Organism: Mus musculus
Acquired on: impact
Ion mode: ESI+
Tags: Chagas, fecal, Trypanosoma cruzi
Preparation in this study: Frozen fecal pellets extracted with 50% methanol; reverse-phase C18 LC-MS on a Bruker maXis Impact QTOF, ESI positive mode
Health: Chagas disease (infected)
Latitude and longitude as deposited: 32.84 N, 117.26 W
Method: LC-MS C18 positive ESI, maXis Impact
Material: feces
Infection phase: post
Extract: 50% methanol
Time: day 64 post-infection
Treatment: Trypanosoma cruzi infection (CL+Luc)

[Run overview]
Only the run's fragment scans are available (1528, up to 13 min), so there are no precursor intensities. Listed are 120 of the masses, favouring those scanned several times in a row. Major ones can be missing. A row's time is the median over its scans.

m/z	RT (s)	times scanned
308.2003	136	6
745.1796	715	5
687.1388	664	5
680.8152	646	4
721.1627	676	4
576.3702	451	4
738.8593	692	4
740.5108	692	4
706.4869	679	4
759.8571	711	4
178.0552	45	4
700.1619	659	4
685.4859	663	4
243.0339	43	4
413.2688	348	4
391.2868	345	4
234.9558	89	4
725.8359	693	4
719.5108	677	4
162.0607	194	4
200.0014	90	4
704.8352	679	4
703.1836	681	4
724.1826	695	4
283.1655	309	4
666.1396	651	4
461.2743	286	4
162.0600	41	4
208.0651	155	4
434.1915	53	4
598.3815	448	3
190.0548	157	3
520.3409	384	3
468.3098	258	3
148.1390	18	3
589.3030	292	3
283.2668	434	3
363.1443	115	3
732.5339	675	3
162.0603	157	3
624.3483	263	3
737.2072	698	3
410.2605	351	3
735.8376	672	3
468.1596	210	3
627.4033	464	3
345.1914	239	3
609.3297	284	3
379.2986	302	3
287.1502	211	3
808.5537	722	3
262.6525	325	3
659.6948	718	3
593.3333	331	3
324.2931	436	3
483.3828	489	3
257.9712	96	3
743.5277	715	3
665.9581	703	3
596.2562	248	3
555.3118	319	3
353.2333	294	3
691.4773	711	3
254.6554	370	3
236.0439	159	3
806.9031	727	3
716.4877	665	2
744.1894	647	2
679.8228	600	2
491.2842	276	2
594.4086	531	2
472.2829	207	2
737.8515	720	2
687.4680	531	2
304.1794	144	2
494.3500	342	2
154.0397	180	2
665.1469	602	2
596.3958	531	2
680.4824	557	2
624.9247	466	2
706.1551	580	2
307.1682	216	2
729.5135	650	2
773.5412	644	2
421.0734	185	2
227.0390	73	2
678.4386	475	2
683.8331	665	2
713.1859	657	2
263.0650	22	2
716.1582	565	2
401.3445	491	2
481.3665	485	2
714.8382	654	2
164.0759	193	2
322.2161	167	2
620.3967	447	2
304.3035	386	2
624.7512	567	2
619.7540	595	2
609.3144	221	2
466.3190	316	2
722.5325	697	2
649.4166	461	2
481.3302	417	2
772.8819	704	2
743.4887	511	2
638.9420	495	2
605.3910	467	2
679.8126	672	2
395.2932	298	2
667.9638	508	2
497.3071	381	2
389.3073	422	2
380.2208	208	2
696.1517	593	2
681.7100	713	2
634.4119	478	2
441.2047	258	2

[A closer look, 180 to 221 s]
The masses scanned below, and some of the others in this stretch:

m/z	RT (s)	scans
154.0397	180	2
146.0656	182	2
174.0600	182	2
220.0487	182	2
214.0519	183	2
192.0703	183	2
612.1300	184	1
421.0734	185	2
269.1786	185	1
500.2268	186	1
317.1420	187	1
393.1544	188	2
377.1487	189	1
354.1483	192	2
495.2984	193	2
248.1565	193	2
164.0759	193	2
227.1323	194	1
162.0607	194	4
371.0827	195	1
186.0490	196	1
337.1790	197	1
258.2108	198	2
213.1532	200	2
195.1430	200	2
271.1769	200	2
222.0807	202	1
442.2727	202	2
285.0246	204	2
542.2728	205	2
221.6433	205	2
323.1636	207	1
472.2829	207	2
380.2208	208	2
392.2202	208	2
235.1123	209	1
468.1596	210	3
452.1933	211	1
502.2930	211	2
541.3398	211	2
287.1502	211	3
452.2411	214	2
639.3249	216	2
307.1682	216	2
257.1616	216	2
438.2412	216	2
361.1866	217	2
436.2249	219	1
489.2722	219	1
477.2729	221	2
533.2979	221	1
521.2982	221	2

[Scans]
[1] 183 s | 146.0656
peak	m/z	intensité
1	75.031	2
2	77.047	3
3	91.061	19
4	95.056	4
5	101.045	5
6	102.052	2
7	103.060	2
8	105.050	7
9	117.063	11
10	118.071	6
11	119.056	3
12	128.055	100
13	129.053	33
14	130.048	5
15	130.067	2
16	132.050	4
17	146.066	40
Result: Ion formula probably C6H12NOS+. A better scan would help confirm this.

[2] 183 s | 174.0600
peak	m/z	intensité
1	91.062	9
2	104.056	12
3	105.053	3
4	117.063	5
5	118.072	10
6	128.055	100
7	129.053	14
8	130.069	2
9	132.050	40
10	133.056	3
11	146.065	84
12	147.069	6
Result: Ion formula probably C7H12NO2S+. This ion alone may not settle the call.

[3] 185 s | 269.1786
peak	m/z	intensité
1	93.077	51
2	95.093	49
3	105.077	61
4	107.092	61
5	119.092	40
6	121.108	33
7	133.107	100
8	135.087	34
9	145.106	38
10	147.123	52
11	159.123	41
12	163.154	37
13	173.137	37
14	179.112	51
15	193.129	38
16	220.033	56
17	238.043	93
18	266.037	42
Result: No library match. Formula: undetermined.

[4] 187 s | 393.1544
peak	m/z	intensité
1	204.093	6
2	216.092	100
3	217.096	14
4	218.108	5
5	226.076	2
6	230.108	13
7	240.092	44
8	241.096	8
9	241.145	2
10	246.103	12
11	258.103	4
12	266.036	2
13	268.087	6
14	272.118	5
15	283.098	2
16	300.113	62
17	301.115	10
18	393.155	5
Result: [M+H]+ of C16H20N6O6; best candidate, uncertain: COC(=O)NC(C(=O)OC)C(O)Cc1c(C)nc2n(C)c3nc[nH]c3c(=O)n12. (p = 0.66).
Structure candidates for C16H20N6O6 [M+H]+, most likely first: 66% COC(=O)NC(C(=O)OC)C(O)Cc1c(C)nc2n(C)c3nc[nH]c3c(=O)n12 | 3% COC(=O)NC(CC(O)c1c(C)nc2n(C)c3nc[nH]c3c(=O)n12)C(=O)OC (in silico) | 31% something else
Assigned peaks: m/z 300.113 C14H14N5O3+ | m/z 393.155 C16H21N6O6+ precursor

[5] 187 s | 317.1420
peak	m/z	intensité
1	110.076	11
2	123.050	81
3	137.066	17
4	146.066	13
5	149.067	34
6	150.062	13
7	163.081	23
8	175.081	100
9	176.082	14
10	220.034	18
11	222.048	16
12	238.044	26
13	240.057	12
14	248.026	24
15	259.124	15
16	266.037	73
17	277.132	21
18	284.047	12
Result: Ion formula probably C18H21O5+. A better scan would help confirm this. Much of the strong signal is not assigned to this ion.

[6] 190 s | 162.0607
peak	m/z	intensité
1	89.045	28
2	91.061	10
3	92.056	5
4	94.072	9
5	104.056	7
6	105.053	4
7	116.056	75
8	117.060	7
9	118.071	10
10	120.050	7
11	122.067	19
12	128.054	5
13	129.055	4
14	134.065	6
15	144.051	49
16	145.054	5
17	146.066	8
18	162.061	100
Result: Ion formula probably C6H12NO2S+. A better scan would help confirm this.

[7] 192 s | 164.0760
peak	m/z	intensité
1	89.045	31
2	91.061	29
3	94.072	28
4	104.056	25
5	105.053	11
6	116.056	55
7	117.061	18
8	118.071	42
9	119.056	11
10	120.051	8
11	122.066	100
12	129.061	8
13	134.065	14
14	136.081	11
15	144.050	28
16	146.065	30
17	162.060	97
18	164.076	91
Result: Ion formula probably C6H14NO2S+. A better scan would help confirm this. Much of the strong signal is not assigned to this ion.

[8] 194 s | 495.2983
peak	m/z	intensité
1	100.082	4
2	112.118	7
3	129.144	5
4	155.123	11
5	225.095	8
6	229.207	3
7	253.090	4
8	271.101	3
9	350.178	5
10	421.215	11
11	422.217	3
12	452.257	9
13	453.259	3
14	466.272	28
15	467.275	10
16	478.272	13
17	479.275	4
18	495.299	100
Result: Ion C28H39N4O4+, likely [M+H]+ of C28H38N4O4; structure open. (p = 0.77).
Structure candidates for C28H38N4O4 [M+H]+, most likely first: 17% O=C1CC2NCCCNCCCCN(CCCN1)C(=O)CCc1ccc(O)c(c1)Oc1ccc2cc1 (in silico) | 83% something else
Assigned peaks: m/z 350.178 C22H24NO3+ | m/z 421.215 C25H29N2O4+ | m/z 452.257 C26H34N3O4+ | m/z 466.272 C27H36N3O4+ | m/z 478.272 C28H36N3O4+ | m/z 495.299 C28H39N4O4+ precursor

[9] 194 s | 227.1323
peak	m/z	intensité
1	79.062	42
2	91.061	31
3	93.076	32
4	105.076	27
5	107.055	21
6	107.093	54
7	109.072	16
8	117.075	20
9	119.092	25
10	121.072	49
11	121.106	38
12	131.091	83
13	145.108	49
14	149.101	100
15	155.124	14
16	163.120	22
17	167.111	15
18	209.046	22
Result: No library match. Formula: undetermined. Mass differences fit C2H4O2 to 167.111.

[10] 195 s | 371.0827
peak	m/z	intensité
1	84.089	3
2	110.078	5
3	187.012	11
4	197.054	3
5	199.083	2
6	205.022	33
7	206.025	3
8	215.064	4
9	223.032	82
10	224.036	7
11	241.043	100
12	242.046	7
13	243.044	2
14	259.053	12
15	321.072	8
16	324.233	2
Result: Likely metal adduct ion. A better scan would help confirm this. (p = 0.56)

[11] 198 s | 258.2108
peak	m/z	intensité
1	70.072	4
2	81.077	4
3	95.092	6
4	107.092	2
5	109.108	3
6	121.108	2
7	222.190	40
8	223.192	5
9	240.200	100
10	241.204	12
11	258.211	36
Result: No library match. Formula: undetermined. Mass differences fit H2O to 240.200, 2 H2O to 222.190.

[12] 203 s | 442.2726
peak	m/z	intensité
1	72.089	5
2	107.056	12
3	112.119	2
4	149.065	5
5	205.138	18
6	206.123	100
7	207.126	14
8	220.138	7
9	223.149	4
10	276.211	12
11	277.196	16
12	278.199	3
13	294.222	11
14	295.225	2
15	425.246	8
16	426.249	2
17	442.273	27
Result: Ion formula probably C25H36N3O4+. A better scan would help confirm this. Much of the strong signal is not assigned to this ion.

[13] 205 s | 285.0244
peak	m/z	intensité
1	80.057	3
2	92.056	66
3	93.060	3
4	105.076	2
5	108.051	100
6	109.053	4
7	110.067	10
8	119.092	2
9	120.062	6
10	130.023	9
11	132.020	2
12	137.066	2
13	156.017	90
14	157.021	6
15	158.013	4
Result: Ion formula probably C10H10ClN4O2S+. A better scan would help confirm this. Much of the strong signal is not assigned to this ion.

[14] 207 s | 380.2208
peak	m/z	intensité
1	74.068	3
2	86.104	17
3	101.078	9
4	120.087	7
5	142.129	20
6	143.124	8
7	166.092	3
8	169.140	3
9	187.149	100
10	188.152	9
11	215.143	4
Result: Ion C19H30N3O5+, likely [M+H]+ of C19H29N3O5; structure open. (p = 0.92).
Structure candidates for C19H29N3O5 [M+H]+, most likely first: 12% Thr-Leu-Phe, CC(C)CC(NC(=O)C(N)C(C)O)C(=O)NC(Cc1ccccc1)C(=O)O | 11% Thr-Ile-Phe, CCC(C)C(NC(=O)C(N)C(C)O)C(=O)NC(Cc1ccccc1)C(=O)O | 77% something else
Assigned peaks: m/z 187.149 C14H19+

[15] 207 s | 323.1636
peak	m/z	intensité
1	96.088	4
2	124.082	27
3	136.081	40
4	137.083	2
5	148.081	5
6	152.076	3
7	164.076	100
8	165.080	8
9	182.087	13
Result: Ion formula probably C16H23N2O5+. Much of the strong signal is not assigned to this ion.

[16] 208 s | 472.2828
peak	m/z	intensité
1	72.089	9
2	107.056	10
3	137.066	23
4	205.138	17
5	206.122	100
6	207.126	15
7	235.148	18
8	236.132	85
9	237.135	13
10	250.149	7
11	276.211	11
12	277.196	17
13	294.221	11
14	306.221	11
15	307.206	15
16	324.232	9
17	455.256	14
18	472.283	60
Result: Ion formula probably C26H38N3O5+. (p = 0.64).
Structure candidates for C26H37N3O5 [M+H]+, most likely first: 7% COc1cc(CCC(=O)NCCCN(CCCCN)C(=O)CCc2ccc(O)cc2)ccc1O (in silico) | 3% COc1cc(CCC(=O)NCCCCNCCCNC(=O)CCc2ccc(O)cc2)ccc1O (in silico) | 90% something else
Assigned peaks: m/z 235.148 C18H19+ | m/z 277.196 C21H25+ | m/z 455.256 C26H35N2O5+ | m/z 472.283 C26H38N3O5+ precursor

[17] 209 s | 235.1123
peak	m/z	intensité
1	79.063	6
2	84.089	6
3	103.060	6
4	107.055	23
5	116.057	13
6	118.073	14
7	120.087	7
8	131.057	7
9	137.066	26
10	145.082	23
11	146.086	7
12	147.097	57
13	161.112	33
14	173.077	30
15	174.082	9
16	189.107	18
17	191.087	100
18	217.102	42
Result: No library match. Formula candidates: C9H19N2O3S+, score 0.72. Top candidate: [M+H]+ of C9H18N2O3S. If C9H19N2O3S+: assigned ions: 217.102 C9H17N2O2S+, 191.087 C7H15N2O2S+, 189.107 C8H17N2OS+, 161.112 C7H17N2S+, 147.097 C6H15N2S+, 103.060 C5H11S+. Mass differences fit H2O to 217.102, CH2O2 to 189.107, C2H2O3 to 161.112.

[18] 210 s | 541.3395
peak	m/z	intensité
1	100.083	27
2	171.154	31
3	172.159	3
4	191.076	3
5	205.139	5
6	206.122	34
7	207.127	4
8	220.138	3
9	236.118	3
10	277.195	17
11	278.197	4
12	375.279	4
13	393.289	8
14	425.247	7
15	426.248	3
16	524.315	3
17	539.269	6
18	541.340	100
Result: Ion formula probably C30H45N4O5+. A better scan would help confirm this.

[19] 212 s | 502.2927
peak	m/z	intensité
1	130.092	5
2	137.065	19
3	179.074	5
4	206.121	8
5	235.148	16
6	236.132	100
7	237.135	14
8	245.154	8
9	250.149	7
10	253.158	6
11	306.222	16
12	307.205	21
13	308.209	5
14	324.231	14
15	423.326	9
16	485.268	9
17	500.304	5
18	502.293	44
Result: Ion formula probably C27H40N3O6+. (p = 0.60).
Structure candidates for C27H39N3O6 [M+H]+, most likely first: 9% COc1cc(CCC(=O)NCCCN(CCCCN)C(=O)CCc2ccc(O)c(OC)c2)ccc1O (in silico) | 4% COc1cc(CCC(=O)NCCCCNCCCNC(=O)CCc2ccc(O)c(OC)c2)ccc1O (in silico) | 87% something else
Assigned peaks: m/z 235.148 C18H19+ | m/z 307.205 C17H27N2O3+ | m/z 485.268 C27H37N2O6+ | m/z 502.293 C27H40N3O6+ precursor

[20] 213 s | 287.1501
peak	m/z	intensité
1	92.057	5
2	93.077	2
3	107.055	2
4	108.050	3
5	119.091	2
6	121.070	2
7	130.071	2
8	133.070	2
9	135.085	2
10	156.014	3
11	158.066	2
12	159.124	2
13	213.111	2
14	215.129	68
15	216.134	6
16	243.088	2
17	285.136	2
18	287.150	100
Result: Ion C12H24NaO6+, likely [M+Na]+ of C12H24O6; structure open. A better scan would help confirm this. (p = 0.82).
Structure candidates for C12H24O6 [M+Na]+, most likely first: 39% 3-[2-[2-(2-propoxyethoxy)ethoxy]ethoxy]propanoic acid, CCCOCCOCCOCCOCCC(=O)O | 61% something else
Assigned peaks: m/z 215.129 C11H19O4+ | m/z 287.150 C12H24NaO6+ precursor

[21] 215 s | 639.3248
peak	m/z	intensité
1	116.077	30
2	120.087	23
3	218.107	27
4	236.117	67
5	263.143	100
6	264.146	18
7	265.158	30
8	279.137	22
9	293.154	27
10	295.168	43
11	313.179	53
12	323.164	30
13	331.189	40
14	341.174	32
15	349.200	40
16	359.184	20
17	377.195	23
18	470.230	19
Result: Ion formula probably C30H47N4O11+. (p = 0.64).
Structure candidates for C30H46N4O11 [M+H]+, most likely first: 14% CC(C)CC(NC(=O)C(NCC(=O)C(O)C(O)C(O)CO)C(C)O)C(=O)NC(Cc1ccccc1)C(=O)N1CCCC1C(=O)O (in silico) | 86% something else
Assigned peaks: m/z 377.195 C16H29N2O8+

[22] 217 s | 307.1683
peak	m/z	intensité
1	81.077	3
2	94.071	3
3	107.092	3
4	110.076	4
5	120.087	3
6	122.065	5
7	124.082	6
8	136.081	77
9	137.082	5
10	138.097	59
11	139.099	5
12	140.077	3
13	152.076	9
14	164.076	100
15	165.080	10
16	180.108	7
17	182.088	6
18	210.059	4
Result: Ion formula C16H23N2O4+; adduct and structure open. A better scan would help confirm this. Much of the strong signal is not assigned to this ion.

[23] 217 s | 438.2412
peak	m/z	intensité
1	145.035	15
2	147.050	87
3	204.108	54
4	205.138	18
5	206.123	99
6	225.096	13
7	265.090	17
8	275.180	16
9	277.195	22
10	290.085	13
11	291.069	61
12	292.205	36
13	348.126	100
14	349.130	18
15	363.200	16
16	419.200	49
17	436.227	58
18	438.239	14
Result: Ion formula probably C25H32N3O4+. Much of the strong signal is not assigned to this ion.

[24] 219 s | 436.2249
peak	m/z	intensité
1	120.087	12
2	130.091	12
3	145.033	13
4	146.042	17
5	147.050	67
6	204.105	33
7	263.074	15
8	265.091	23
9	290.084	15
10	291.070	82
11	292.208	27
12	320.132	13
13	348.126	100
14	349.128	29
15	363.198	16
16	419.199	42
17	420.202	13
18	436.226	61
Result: Ion C25H30N3O4+, likely [M+H]+ of C25H29N3O4; structure open. (p = 0.85).
Structure candidates for C25H29N3O4 [M+H]+, most likely first: 18% Cadabicine, O=C1C=Cc2ccc(O)c(c2)Oc2ccc(cc2)C=CC(=O)NCCCNCCCCN1 | 8% O=C1C=Cc2ccc(cc2)Oc2cc(ccc2O)C=CC(=O)NCCCNCCCCN1 (in silico) | 74% something else
Assigned peaks: m/z 263.074 C17H11O3+ | m/z 290.084 C18H12NO3+ | m/z 291.070 C18H11O4+ | m/z 292.208 C21H26N+ | m/z 348.126 C21H18NO4+ | m/z 363.198 C24H27O3+ | m/z 419.199 C25H27N2O4+ | m/z 436.226 C25H30N3O4+ precursor

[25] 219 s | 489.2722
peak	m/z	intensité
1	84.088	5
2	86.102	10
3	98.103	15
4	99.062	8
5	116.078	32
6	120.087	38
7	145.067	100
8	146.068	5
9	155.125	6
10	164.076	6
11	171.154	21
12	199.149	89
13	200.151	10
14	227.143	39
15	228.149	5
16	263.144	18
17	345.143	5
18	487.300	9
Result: Ion formula probably C25H37N4O6+. (p = 0.64).
Assigned peaks: m/z 145.067 C10H9O+ | m/z 199.149 C15H19+ | m/z 263.144 C19H19O+

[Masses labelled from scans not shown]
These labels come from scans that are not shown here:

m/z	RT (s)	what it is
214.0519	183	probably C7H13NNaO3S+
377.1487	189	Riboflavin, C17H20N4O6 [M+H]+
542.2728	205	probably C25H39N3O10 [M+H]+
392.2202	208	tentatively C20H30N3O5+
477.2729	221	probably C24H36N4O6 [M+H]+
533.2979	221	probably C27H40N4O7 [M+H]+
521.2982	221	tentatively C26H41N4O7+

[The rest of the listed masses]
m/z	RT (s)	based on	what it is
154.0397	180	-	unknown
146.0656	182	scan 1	tentatively C6H12NOS+
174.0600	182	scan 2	tentatively C7H12NO2S+
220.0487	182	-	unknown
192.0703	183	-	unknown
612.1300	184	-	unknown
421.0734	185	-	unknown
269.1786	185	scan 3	unknown
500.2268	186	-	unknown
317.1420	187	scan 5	tentatively C18H21O5+ (the spectrum may be mixed)
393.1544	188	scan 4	tentatively COC(=O)NC(C(=O)OC)C(O)Cc1c(C)nc2n(C)c3nc[nH]c3c(=O)n12, C16H20N6O6 [M+H]+
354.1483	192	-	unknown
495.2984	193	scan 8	probably C28H38N4O4 [M+H]+
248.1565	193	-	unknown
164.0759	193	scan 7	tentatively C6H14NO2S+ (the spectrum may be mixed)
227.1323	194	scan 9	unknown
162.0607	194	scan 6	tentatively C6H12NO2S+
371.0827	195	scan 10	probably a metal adduct ion
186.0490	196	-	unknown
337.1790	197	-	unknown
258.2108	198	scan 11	unknown
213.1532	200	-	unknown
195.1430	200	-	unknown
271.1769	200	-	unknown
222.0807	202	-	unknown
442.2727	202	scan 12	tentatively C25H36N3O4+ (the spectrum may be mixed)
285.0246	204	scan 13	tentatively C10H10ClN4O2S+ (the spectrum may be mixed)
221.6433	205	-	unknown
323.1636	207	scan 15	tentatively C16H23N2O5+ (the spectrum may be mixed)
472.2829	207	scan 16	tentatively C26H38N3O5+
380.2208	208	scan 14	probably C19H29N3O5 [M+H]+
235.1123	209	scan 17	unknown
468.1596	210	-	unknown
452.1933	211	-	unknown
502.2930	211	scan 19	tentatively C27H40N3O6+
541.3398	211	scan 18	tentatively C30H45N4O5+
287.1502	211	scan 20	probably C12H24O6 [M+Na]+
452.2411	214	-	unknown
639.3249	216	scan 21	tentatively C30H47N4O11+
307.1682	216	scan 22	probably C16H23N2O4+ (the spectrum may be mixed)
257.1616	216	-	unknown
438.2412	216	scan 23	tentatively C25H32N3O4+ (the spectrum may be mixed)
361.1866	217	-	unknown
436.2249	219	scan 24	probably C25H29N3O4 [M+H]+
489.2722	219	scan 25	tentatively C25H37N4O6+